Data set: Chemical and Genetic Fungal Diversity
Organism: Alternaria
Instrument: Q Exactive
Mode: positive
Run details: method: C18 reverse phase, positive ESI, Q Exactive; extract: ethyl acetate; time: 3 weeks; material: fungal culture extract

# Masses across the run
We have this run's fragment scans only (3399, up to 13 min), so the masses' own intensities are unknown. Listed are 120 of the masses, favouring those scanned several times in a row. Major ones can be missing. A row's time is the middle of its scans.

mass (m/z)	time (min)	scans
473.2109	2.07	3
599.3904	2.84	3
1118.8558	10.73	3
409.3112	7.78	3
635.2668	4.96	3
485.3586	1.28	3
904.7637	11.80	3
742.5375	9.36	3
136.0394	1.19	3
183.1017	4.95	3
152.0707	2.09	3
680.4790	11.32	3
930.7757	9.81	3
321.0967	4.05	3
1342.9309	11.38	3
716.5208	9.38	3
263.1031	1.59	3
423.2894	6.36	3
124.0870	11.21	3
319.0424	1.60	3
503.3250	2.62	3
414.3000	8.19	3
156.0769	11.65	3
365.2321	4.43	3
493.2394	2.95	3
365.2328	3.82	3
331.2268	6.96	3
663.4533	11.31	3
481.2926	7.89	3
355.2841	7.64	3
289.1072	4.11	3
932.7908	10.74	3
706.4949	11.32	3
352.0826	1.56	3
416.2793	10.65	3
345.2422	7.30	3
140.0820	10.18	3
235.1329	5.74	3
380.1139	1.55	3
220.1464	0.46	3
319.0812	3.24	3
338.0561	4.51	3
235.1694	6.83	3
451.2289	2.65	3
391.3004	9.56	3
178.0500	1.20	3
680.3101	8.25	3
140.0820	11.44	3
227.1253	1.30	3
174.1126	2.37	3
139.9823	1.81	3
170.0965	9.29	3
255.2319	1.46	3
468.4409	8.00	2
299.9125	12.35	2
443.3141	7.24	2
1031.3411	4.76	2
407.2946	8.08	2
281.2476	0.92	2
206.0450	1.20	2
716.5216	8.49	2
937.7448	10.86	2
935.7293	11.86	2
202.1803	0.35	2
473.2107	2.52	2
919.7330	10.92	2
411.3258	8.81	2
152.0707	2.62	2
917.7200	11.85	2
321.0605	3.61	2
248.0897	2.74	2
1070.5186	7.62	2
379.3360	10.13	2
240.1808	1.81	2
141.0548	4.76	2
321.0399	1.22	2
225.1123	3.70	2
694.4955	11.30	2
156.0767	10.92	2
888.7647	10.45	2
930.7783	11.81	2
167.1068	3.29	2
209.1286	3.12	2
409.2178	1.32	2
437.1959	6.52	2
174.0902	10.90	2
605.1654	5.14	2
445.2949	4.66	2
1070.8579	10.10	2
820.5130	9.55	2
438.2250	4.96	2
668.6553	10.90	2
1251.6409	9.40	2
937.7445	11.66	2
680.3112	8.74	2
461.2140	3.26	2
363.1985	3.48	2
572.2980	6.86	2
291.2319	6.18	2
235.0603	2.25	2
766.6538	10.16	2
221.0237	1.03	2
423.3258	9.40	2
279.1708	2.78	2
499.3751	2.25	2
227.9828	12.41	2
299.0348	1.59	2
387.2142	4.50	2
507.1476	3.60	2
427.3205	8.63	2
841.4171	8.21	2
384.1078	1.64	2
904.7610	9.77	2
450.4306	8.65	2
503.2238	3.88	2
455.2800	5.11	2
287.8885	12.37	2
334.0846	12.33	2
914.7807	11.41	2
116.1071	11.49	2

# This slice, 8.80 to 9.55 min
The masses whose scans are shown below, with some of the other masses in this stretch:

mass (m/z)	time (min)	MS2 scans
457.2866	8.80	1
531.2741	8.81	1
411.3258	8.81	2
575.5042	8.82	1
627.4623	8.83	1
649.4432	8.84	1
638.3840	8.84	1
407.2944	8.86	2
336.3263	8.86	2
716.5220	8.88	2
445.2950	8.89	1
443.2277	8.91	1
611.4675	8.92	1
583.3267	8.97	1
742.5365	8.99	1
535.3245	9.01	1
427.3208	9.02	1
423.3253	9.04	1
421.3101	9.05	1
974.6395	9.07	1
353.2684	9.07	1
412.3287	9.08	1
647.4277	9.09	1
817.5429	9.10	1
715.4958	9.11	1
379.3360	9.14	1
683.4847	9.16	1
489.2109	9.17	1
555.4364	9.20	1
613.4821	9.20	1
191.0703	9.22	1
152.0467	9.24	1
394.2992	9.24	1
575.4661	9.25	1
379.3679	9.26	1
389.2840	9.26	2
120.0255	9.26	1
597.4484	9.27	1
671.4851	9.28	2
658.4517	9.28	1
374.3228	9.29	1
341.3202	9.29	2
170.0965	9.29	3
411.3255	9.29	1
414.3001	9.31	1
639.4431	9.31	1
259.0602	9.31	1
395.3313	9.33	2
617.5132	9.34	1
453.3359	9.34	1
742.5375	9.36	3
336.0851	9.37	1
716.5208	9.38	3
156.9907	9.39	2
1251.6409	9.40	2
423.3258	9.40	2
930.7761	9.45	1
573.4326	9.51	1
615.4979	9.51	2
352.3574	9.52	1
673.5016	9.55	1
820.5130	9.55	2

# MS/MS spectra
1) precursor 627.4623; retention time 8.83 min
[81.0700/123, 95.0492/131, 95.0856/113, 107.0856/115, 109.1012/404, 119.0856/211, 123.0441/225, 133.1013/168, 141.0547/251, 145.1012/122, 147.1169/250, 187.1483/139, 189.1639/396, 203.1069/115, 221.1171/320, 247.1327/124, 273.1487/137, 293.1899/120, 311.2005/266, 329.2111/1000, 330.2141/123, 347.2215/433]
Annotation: Ion formula probably C39H63O6+. Confidence 0.81.
Assigned peaks: 347.2215 = C21H31O4+ | 329.2111 = C21H29O3+ | 311.2005 = C21H27O2+ | 293.1899 = C21H25O+ | 273.1487 = C17H21O3+ | 247.1327 = C15H19O3+ | 221.1171 = C13H17O3+ | 203.1069 = C13H15O2+ | 189.1639 = C14H21+ | 187.1483 = C14H19+ | 147.1169 = C11H15+ | 145.1012 = C11H13+ | 141.0547 = C7H9O3+ | 133.1013 = C10H13+ | 123.0441 = C7H7O2+ | 119.0856 = C9H11+ | 109.1012 = C8H13+ | 107.0856 = C8H11+ | 95.0856 = C7H11+ | 95.0492 = C6H7O+ | 81.0700 = C6H9+

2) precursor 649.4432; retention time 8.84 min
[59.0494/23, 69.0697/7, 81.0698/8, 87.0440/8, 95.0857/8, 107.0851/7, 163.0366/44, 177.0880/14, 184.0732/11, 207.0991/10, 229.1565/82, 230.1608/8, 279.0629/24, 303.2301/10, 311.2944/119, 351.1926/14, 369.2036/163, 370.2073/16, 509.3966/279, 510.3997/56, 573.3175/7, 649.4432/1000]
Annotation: Ion formula probably C39H62NaO6+. This ion alone may not settle the call. Confidence 0.79.
Assigned peaks: 649.4432 = C39H62NaO6+ (precursor) | 509.3966 = C32H54NaO3+ | 369.2036 = C21H30NaO4+ | 351.1926 = C21H28NaO3+ | 311.2944 = C20H39O2+ | 279.0629 = C15H12NaO4+ | 229.1565 = C14H22NaO+ | 177.0880 = C9H14NaO2+ | 163.0366 = C7H8NaO3+ | 59.0494 = C3H7O+

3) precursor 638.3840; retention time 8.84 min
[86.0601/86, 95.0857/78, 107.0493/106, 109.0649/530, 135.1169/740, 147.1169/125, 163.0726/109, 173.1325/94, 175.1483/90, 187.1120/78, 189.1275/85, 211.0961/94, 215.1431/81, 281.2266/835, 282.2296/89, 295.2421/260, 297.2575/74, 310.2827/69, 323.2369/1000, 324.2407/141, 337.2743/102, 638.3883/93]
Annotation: Low-mass fragments fit 173.1325 C13H17+, 147.1169 C11H15+, 135.1169 C10H15+, 109.0649 C7H9O+, 107.0493 C7H7O+, 95.0857 C7H11+, 86.0601 C4H8NO+. Ranked ion formulas (unconfirmed): C29H56N3O12+, score 0.45.

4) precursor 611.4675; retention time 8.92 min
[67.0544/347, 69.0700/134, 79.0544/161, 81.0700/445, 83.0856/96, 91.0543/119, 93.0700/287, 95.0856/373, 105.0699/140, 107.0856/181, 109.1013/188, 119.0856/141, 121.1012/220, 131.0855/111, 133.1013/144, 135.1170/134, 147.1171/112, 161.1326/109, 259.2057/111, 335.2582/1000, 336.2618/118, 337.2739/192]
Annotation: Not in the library, but it fragments like DG 36:6 offset by -2.0157 = -H2. So [M+H]+ of C39H62O5. Reads as two fewer hydrogens (one more ring or double bond). Treat the relationship as a lead only.
Assigned peaks: 335.2582 = C21H35O3+ | 259.2057 = C18H27O+ | 161.1326 = C12H17+ | 147.1171 = C11H15+ | 135.1170 = C10H15+ | 133.1013 = C10H13+ | 131.0855 = C10H11+ | 121.1012 = C9H13+ | 119.0856 = C9H11+ | 109.1013 = C8H13+ | 107.0856 = C8H11+ | 105.0699 = C8H9+ | 95.0856 = C7H11+ | 93.0700 = C7H9+ | 91.0543 = C7H7+ | 83.0856 = C6H11+ | 81.0700 = C6H9+ | 79.0544 = C6H7+ | 69.0700 = C5H9+ | 67.0544 = C5H7+

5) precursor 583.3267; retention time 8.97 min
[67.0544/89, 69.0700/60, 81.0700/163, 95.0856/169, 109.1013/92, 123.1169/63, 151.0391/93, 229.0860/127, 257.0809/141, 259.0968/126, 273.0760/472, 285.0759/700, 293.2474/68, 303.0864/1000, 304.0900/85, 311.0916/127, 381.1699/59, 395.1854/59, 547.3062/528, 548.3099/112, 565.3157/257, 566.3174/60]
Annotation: Ion formula C34H47O8+; adduct and structure open. Confidence 0.99.
Assigned peaks: 565.3157 = C34H45O7+ (loss of H2O) | 547.3062 = C34H43O6+ (loss of 2 H2O) | 395.1854 = C24H27O5+ | 381.1699 = C23H25O5+ | 311.0916 = C18H15O5+ | 303.0864 = C16H15O6+ | 293.2474 = C19H33O2+ | 285.0759 = C16H13O5+ | 273.0760 = C15H13O5+ | 259.0968 = C15H15O4+ | 257.0809 = C15H13O4+ | 229.0860 = C14H13O3+ | 151.0391 = C8H7O3+ | 123.1169 = C9H15+ | 109.1013 = C8H13+ | 95.0856 = C7H11+ | 81.0700 = C6H9+ | 69.0700 = C5H9+ | 67.0544 = C5H7+

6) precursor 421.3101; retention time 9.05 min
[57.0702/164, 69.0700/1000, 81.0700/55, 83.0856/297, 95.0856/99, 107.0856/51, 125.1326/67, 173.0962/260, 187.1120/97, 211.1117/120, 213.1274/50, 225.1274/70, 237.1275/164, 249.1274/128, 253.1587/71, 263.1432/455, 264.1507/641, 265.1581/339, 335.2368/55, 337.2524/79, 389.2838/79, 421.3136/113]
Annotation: Ion formula probably C29H41O2+. Confidence 0.56.
Assigned peaks: 421.3136 = C29H41O2+ (precursor) | 389.2838 = C28H37O+ (loss of CH4O) | 337.2524 = C24H33O+ (loss of C5H8O) | 335.2368 = C24H31O+ (loss of C5H10O) | 265.1581 = C19H21O+ | 264.1507 = C19H20O+• | 263.1432 = C19H19O+ | 253.1587 = C18H21O+ | 249.1274 = C18H17O+ | 237.1275 = C17H17O+ | 225.1274 = C16H17O+ | 213.1274 = C15H17O+ | 211.1117 = C15H15O+ | 187.1120 = C13H15O+ | 173.0962 = C12H13O+ | 125.1326 = C9H17+ | 107.0856 = C8H11+ | 95.0856 = C7H11+ | 83.0856 = C6H11+ | 81.0700 = C6H9+ | 69.0700 = C5H9+ | 57.0702 = C4H9+

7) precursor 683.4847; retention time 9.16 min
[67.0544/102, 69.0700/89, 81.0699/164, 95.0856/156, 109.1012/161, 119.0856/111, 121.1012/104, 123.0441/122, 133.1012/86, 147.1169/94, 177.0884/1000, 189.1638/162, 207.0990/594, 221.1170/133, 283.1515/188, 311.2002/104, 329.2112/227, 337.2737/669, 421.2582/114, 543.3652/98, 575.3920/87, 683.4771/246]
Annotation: Ion formula probably C40H68NaO7+. This ion alone may not settle the call. Confidence 0.87.
Assigned peaks: 575.3920 = C32H56NaO7+ | 543.3652 = C31H52NaO6+ | 421.2582 = C24H37O6+ | 337.2737 = C21H37O3+ | 329.2112 = C21H29O3+ | 311.2002 = C21H27O2+ | 283.1515 = C13H24NaO5+ | 221.1170 = C13H17O3+ | 207.0990 = C10H16NaO3+ | 189.1638 = C14H21+ | 177.0884 = C9H14NaO2+ | 147.1169 = C11H15+ | 133.1012 = C10H13+ | 123.0441 = C7H7O2+ | 121.1012 = C9H13+ | 119.0856 = C9H11+ | 109.1012 = C8H13+ | 95.0856 = C7H11+ | 81.0699 = C6H9+ | 69.0700 = C5H9+ | 67.0544 = C5H7+

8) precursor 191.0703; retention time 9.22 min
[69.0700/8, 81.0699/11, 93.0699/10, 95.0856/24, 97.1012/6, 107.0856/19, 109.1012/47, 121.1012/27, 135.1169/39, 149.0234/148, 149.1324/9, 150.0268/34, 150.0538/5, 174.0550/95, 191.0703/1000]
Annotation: Ion formula C11H11O3+; adduct and structure open. Possibly formed in the source.

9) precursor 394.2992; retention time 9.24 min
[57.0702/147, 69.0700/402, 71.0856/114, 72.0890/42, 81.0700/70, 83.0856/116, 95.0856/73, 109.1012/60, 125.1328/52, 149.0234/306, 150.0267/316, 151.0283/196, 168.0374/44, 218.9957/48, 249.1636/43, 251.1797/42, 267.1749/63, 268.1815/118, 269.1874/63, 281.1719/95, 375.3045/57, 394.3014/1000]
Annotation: Low-mass fragments fit 125.1328 C9H17+, 109.1012 C8H13+, 95.0856 C7H11+, 83.0856 C6H11+, 81.0700 C6H9+, 71.0856 C5H11+, 69.0700 C5H9+, 57.0702 C4H9+.

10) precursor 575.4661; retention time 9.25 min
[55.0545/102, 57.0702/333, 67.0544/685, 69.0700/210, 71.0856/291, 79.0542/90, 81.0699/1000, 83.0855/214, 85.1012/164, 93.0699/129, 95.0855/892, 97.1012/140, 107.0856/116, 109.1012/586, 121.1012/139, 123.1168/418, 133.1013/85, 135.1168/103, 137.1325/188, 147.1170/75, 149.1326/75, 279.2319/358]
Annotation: Ion formula probably C36H63O5+.
Assigned peaks: 279.2319 = C18H31O2+ | 149.1326 = C11H17+ | 147.1170 = C11H15+ | 137.1325 = C10H17+ | 135.1168 = C10H15+ | 133.1013 = C10H13+ | 123.1168 = C9H15+ | 121.1012 = C9H13+ | 109.1012 = C8H13+ | 107.0856 = C8H11+ | 97.1012 = C7H13+ | 95.0855 = C7H11+ | 93.0699 = C7H9+ | 85.1012 = C6H13+ | 83.0855 = C6H11+ | 81.0699 = C6H9+ | 79.0542 = C6H7+ | 71.0856 = C5H11+ | 69.0700 = C5H9+ | 67.0544 = C5H7+ | 57.0702 = C4H9+ | 55.0545 = C4H7+

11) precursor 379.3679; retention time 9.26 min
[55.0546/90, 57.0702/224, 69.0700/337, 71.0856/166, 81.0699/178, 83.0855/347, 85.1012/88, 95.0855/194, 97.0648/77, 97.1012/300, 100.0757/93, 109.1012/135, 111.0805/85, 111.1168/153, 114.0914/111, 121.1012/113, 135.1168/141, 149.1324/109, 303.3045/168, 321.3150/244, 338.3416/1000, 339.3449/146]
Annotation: Ion formula probably C24H47N2O+. This ion alone may not settle the call. Confidence 0.57.
Assigned peaks: 338.3416 = C22H44NO+ (loss of C2H3N) | 321.3150 = C22H41O+ (loss of C2H6N2) | 303.3045 = C22H39+ (loss of C2H8N2O) | 149.1324 = C11H17+ | 135.1168 = C10H15+ | 121.1012 = C9H13+ | 114.0914 = C6H12NO+ | 111.1168 = C8H15+ | 111.0805 = C7H11O+ | 109.1012 = C8H13+ | 100.0757 = C5H10NO+ | 97.1012 = C7H13+ | 97.0648 = C6H9O+ | 95.0855 = C7H11+ | 85.1012 = C6H13+ | 83.0855 = C6H11+ | 81.0699 = C6H9+ | 71.0856 = C5H11+ | 69.0700 = C5H9+ | 57.0702 = C4H9+ | 55.0546 = C4H7+

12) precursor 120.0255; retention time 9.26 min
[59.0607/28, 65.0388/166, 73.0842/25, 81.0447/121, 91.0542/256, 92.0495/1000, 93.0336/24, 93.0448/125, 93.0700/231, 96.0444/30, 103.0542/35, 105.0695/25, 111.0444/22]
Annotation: No confident match or formula.

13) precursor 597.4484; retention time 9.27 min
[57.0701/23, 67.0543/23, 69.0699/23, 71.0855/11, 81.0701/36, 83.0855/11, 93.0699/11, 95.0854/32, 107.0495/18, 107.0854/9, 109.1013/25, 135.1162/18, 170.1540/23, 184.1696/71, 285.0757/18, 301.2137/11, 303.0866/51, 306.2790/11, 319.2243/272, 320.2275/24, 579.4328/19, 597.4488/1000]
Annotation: Ion formula probably C36H62NaO5+. Confidence 0.66.
Assigned peaks: 597.4488 = C36H62NaO5+ (precursor) | 319.2243 = C18H32NaO3+ | 135.1162 = C10H15+ | 109.1013 = C8H13+ | 107.0495 = C7H7O+ | 95.0854 = C7H11+ | 93.0699 = C7H9+ | 83.0855 = C6H11+ | 81.0701 = C6H9+ | 69.0699 = C5H9+ | 67.0543 = C5H7+ | 57.0701 = C4H9+
Structure candidates for C36H62O5 [M+Na]+, most likely first: CCC=CCC=CCC(O)CCCCCCCCC(=O)OC(CC=CCC=CCC)CCCCCCCCC(=O)O: 0.09 | CCCCCC1OC1CC=CCCCCCCCC(=O)OC(=O)CCCCCCCC=CCC1OC1CCCCC (in silico): 0.07 | CCC=CCCC(O)CC=CCCCCCCCC(=O)OC(CC=CCCCCCCCC(=O)O)CCC=CCC: 0.03 | none of these: 0.81

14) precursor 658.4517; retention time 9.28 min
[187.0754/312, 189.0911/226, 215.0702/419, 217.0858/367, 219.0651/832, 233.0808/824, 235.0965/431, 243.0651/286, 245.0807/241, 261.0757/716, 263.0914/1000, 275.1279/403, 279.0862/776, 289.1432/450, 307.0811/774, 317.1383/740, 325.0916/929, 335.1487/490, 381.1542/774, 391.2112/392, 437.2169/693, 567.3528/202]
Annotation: Ion formula probably C35H64NO10+. Confidence 0.67.
Assigned peaks: 335.1487 = C18H23O6+ | 325.0916 = C15H17O8+ | 317.1383 = C18H21O5+ | 307.0811 = C15H15O7+ | 289.1432 = C17H21O4+ | 279.0862 = C14H15O6+ | 275.1279 = C16H19O4+ | 263.0914 = C14H15O5+ | 261.0757 = C14H13O5+ | 245.0807 = C14H13O4+ | 243.0651 = C14H11O4+ | 235.0965 = C13H15O4+ | 233.0808 = C13H13O4+ | 219.0651 = C12H11O4+ | 217.0858 = C13H13O3+ | 215.0702 = C13H11O3+ | 189.0911 = C12H13O2+ | 187.0754 = C12H11O2+

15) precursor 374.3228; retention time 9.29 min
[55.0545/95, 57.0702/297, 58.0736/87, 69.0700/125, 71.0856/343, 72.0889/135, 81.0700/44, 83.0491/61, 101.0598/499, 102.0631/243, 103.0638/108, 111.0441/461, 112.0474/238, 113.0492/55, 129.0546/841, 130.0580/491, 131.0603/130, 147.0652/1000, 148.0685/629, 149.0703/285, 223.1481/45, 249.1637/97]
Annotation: Low-mass fragments fit 147.0652 C6H11O4+, 129.0546 C6H9O3+, 111.0441 C6H7O2+, 101.0598 C5H9O2+, 83.0491 C5H7O+, 71.0856 C5H11+, 69.0700 C5H9+, 57.0702 C4H9+, 55.0545 C4H7+.

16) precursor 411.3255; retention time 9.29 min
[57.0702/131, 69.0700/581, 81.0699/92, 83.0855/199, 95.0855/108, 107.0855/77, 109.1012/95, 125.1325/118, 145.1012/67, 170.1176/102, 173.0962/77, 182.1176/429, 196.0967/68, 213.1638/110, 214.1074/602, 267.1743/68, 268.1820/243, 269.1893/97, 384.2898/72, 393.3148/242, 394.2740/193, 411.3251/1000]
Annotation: Ion formula C28H43O2+; adduct and structure open. Confidence 0.94. Class: Steroids and steroid derivatives. A better scan would help confirm this.
Assigned peaks: 411.3251 = C28H43O2+ (precursor) | 393.3148 = C28H41O+ (loss of H2O) | 269.1893 = C19H25O+ | 268.1820 = C19H24O+• | 267.1743 = C19H23O+ | 213.1638 = C16H21+ | 173.0962 = C12H13O+ | 145.1012 = C11H13+ | 125.1325 = C9H17+ | 109.1012 = C8H13+ | 107.0855 = C8H11+ | 95.0855 = C7H11+ | 83.0855 = C6H11+ | 81.0699 = C6H9+ | 69.0700 = C5H9+ | 57.0702 = C4H9+
Structure candidates for C28H44O3 [M+H-H2O]+, most likely first: Ergosterol peroxide, CC(C)C(C)C=CC(C)C1CCC2C1(C)CCC1C23C=CC2(CC(O)CCC12C)OO3: 0.07 | CC(C)C(C)C=CC(C)C1CCC2C(=CC3OOCC4=C3CC(O)CC4)CCCC21C: 0.04 | none of these: 0.89

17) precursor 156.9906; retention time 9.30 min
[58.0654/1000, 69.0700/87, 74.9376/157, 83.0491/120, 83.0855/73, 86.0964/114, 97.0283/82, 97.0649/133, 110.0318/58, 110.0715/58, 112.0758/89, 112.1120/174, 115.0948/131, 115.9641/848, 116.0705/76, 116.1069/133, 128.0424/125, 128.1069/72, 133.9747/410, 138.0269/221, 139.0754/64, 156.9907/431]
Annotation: No annotation.

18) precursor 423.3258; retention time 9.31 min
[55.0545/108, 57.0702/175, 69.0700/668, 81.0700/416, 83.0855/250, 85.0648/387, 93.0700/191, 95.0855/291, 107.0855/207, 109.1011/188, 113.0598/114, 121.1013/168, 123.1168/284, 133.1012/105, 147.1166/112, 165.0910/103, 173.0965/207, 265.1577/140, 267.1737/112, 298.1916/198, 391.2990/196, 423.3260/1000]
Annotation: Ion formula C29H43O2+; adduct and structure open. Confidence 0.99.
Assigned peaks: 423.3260 = C29H43O2+ (precursor) | 391.2990 = C28H39O+ (loss of CH4O) | 267.1737 = C19H23O+ | 173.0965 = C12H13O+ | 165.0910 = C10H13O2+ | 147.1166 = C11H15+ | 133.1012 = C10H13+ | 123.1168 = C9H15+ | 121.1013 = C9H13+ | 113.0598 = C6H9O2+ | 109.1011 = C8H13+ | 107.0855 = C8H11+ | 95.0855 = C7H11+ | 93.0700 = C7H9+ | 85.0648 = C5H9O+ | 83.0855 = C6H11+ | 81.0700 = C6H9+ | 69.0700 = C5H9+ | 57.0702 = C4H9+ | 55.0545 = C4H7+

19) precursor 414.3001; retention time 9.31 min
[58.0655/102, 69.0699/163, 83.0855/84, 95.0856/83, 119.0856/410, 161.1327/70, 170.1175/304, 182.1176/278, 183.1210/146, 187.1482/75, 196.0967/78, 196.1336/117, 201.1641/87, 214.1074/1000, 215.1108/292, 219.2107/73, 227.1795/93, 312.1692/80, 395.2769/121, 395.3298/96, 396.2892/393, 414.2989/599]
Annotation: Likely formula C26H39NO3 ([M+H]+, ion C26H40NO3+). Confidence 0.97.
Assigned peaks: 414.2989 = C26H40NO3+ (precursor) | 396.2892 = C26H38NO2+ (loss of H2O) | 227.1795 = C17H23+ | 219.2107 = C16H27+ | 201.1641 = C15H21+ | 196.1336 = C11H18NO2+ | 196.0967 = C10H14NO3+ | 187.1482 = C14H19+ | 182.1176 = C10H16NO2+ | 170.1175 = C9H16NO2+ | 161.1327 = C12H17+ | 119.0856 = C9H11+ | 95.0856 = C7H11+ | 83.0855 = C6H11+ | 69.0699 = C5H9+ | 58.0655 = C3H8N+
Structure candidates for C26H39NO3 [M+H]+, most likely first: CC=C(C)C1C=CC2CC(C)CC(C)C2C1C(O)=C1C(=O)C(C(C)CC)N(C)C1=O: 0.28 | Trichobotrysin E, CC=C(C)C1C(C)=CC2CCCC(C)C2C1C(O)=C1C(=O)C(C(C)CC)N(C)C1=O: 0.17 | none of these: 0.55

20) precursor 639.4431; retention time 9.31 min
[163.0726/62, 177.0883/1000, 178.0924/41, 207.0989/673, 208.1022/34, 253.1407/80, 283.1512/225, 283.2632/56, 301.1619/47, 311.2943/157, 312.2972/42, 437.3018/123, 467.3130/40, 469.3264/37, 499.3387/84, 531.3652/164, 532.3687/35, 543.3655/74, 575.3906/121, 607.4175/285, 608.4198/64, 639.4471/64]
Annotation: Neutral losses: CH4O to 607.4175.

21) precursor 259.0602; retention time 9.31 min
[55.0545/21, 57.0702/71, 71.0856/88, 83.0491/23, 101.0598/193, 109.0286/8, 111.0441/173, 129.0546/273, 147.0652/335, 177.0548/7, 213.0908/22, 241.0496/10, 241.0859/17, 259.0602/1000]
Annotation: Ion formula probably C14H11O5+.

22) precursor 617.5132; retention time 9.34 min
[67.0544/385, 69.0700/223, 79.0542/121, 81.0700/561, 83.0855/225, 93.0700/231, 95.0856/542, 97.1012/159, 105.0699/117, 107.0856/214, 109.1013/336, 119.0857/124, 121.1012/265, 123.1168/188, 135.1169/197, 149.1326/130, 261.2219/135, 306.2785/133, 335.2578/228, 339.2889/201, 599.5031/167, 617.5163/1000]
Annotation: Ion formula probably C39H69O5+. Confidence 0.70.
Assigned peaks: 617.5163 = C39H69O5+ (precursor) | 599.5031 = C39H67O4+ (loss of H2O) | 339.2889 = C21H39O3+ | 335.2578 = C21H35O3+ | 261.2219 = C18H29O+ | 149.1326 = C11H17+ | 135.1169 = C10H15+ | 123.1168 = C9H15+ | 121.1012 = C9H13+ | 119.0857 = C9H11+ | 109.1013 = C8H13+ | 107.0856 = C8H11+ | 105.0699 = C8H9+ | 97.1012 = C7H13+ | 95.0856 = C7H11+ | 93.0700 = C7H9+ | 83.0855 = C6H11+ | 81.0700 = C6H9+ | 79.0542 = C6H7+ | 69.0700 = C5H9+ | 67.0544 = C5H7+

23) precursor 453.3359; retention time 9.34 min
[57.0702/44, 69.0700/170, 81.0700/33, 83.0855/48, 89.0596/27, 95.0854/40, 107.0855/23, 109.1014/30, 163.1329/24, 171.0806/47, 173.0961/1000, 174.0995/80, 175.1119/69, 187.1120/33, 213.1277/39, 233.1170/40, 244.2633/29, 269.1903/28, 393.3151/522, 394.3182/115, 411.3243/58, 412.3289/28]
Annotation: Tentatively CC(=O)OC1CCC2(C)C(=CC(=O)C3=C2CCC2(C)C3CCC2C(C)C=CC(C)C(C)C)C1 or a related isomer (C30H44O3, [M+H]+). Confidence 0.50. Class: Steroids and steroid derivatives.
Assigned peaks: 393.3151 = C28H41O+ (loss of C2H4O2) | 175.1119 = C12H15O+ | 173.0961 = C12H13O+ | 171.0806 = C12H11O+ | 83.0855 = C6H11+ | 69.0700 = C5H9+ | 57.0702 = C4H9+
Structure candidates, most likely first: CC(=O)OC1CCC2(C)C(=CC(=O)C3=C2CCC2(C)C3CCC2C(C)C=CC(C)C(C)C)C1 as [M+H]+: 0.29 | 3-acetyl ergosterol 5,8-endoperoxide, CC(=O)OC1CCC2(C)C3CCC4(C)C(C(C)C=CC(C)C(C)C)CCC4C34C=CC2(C1)OO4 as [M+H-H2O]+: 0.06 | none of these: 0.65

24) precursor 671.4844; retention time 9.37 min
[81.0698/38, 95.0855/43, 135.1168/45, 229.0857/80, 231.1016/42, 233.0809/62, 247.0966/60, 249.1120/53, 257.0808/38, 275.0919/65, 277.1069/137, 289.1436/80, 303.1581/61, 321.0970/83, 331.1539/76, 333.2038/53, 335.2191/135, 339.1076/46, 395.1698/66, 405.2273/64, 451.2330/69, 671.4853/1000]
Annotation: Ion formula probably C39H68NaO7+. A better scan would help confirm this. Confidence 0.61.
Assigned peaks: 671.4853 = C39H68NaO7+ (precursor) | 405.2273 = C23H33O6+ | 335.2191 = C18H32NaO4+ | 333.2038 = C18H30NaO4+ | 331.1539 = C19H23O5+ | 289.1436 = C17H21O4+ | 277.1069 = C15H17O5+ | 275.0919 = C15H15O5+ | 257.0808 = C15H13O4+ | 249.1120 = C14H17O4+ | 247.0966 = C14H15O4+ | 233.0809 = C13H13O4+ | 231.1016 = C14H15O3+ | 229.0857 = C14H13O3+ | 135.1168 = C10H15+ | 95.0855 = C7H11+ | 81.0698 = C6H9+

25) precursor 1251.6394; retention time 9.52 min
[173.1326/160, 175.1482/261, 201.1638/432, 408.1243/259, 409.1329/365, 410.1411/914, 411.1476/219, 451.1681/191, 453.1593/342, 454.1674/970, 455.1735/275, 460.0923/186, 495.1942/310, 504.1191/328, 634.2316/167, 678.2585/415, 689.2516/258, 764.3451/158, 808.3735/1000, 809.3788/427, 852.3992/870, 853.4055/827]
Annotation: Low-mass fragments fit 173.1326 C13H17+.

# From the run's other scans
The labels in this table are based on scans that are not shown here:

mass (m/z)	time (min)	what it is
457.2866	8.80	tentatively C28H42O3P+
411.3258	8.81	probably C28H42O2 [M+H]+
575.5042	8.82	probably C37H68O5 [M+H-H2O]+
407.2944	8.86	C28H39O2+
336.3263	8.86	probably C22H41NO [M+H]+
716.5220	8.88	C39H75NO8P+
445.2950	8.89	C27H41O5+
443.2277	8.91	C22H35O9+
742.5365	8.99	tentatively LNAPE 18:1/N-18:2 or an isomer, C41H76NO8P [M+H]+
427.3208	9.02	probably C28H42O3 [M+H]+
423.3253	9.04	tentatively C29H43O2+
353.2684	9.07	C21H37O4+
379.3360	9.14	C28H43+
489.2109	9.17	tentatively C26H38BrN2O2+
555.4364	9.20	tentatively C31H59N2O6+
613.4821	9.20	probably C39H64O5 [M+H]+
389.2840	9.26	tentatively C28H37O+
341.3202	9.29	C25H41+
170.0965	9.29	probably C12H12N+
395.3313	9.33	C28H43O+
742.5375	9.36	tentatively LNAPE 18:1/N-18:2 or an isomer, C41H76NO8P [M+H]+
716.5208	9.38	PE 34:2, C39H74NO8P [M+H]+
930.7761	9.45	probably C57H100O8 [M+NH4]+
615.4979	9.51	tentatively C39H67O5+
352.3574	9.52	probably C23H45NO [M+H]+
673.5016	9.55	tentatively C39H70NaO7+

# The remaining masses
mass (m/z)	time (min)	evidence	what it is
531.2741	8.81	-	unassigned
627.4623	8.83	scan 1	tentatively C39H63O6+
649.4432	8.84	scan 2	tentatively C39H62NaO6+
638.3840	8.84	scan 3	unassigned
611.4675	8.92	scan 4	probably C39H62O5 [M+H]+
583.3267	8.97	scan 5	C34H47O8+
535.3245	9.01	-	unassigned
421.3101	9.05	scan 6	tentatively C29H41O2+
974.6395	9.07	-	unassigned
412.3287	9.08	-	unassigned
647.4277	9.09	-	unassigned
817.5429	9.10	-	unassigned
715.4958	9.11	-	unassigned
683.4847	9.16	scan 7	tentatively C40H68NaO7+
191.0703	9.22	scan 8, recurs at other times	probably C11H11O3+ (perhaps background, or a peak's tail)
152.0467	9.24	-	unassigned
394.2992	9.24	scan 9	unassigned
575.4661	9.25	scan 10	tentatively C36H63O5+
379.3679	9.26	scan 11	tentatively C24H47N2O+
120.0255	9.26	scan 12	unassigned
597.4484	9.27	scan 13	tentatively C36H62NaO5+
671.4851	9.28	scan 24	tentatively C39H68NaO7+
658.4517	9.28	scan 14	tentatively C35H64NO10+
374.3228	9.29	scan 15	unassigned
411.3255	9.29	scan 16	probably C28H43O2+
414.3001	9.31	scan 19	probably C26H39NO3 [M+H]+
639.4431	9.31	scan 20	unassigned
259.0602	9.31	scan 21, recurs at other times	tentatively C14H11O5+ (perhaps background, or a peak's tail)
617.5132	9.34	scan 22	tentatively C39H69O5+
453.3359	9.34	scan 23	tentatively CC(=O)OC1CCC2(C)C(=CC(=O)C3=C2CCC2(C)C3CCC2C(C)C=CC(C)C(C)C)C1 or an isomer, C30H44O3 [M+H]+
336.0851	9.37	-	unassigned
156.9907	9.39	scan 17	unassigned
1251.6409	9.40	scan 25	unassigned
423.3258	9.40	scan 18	C29H43O2+
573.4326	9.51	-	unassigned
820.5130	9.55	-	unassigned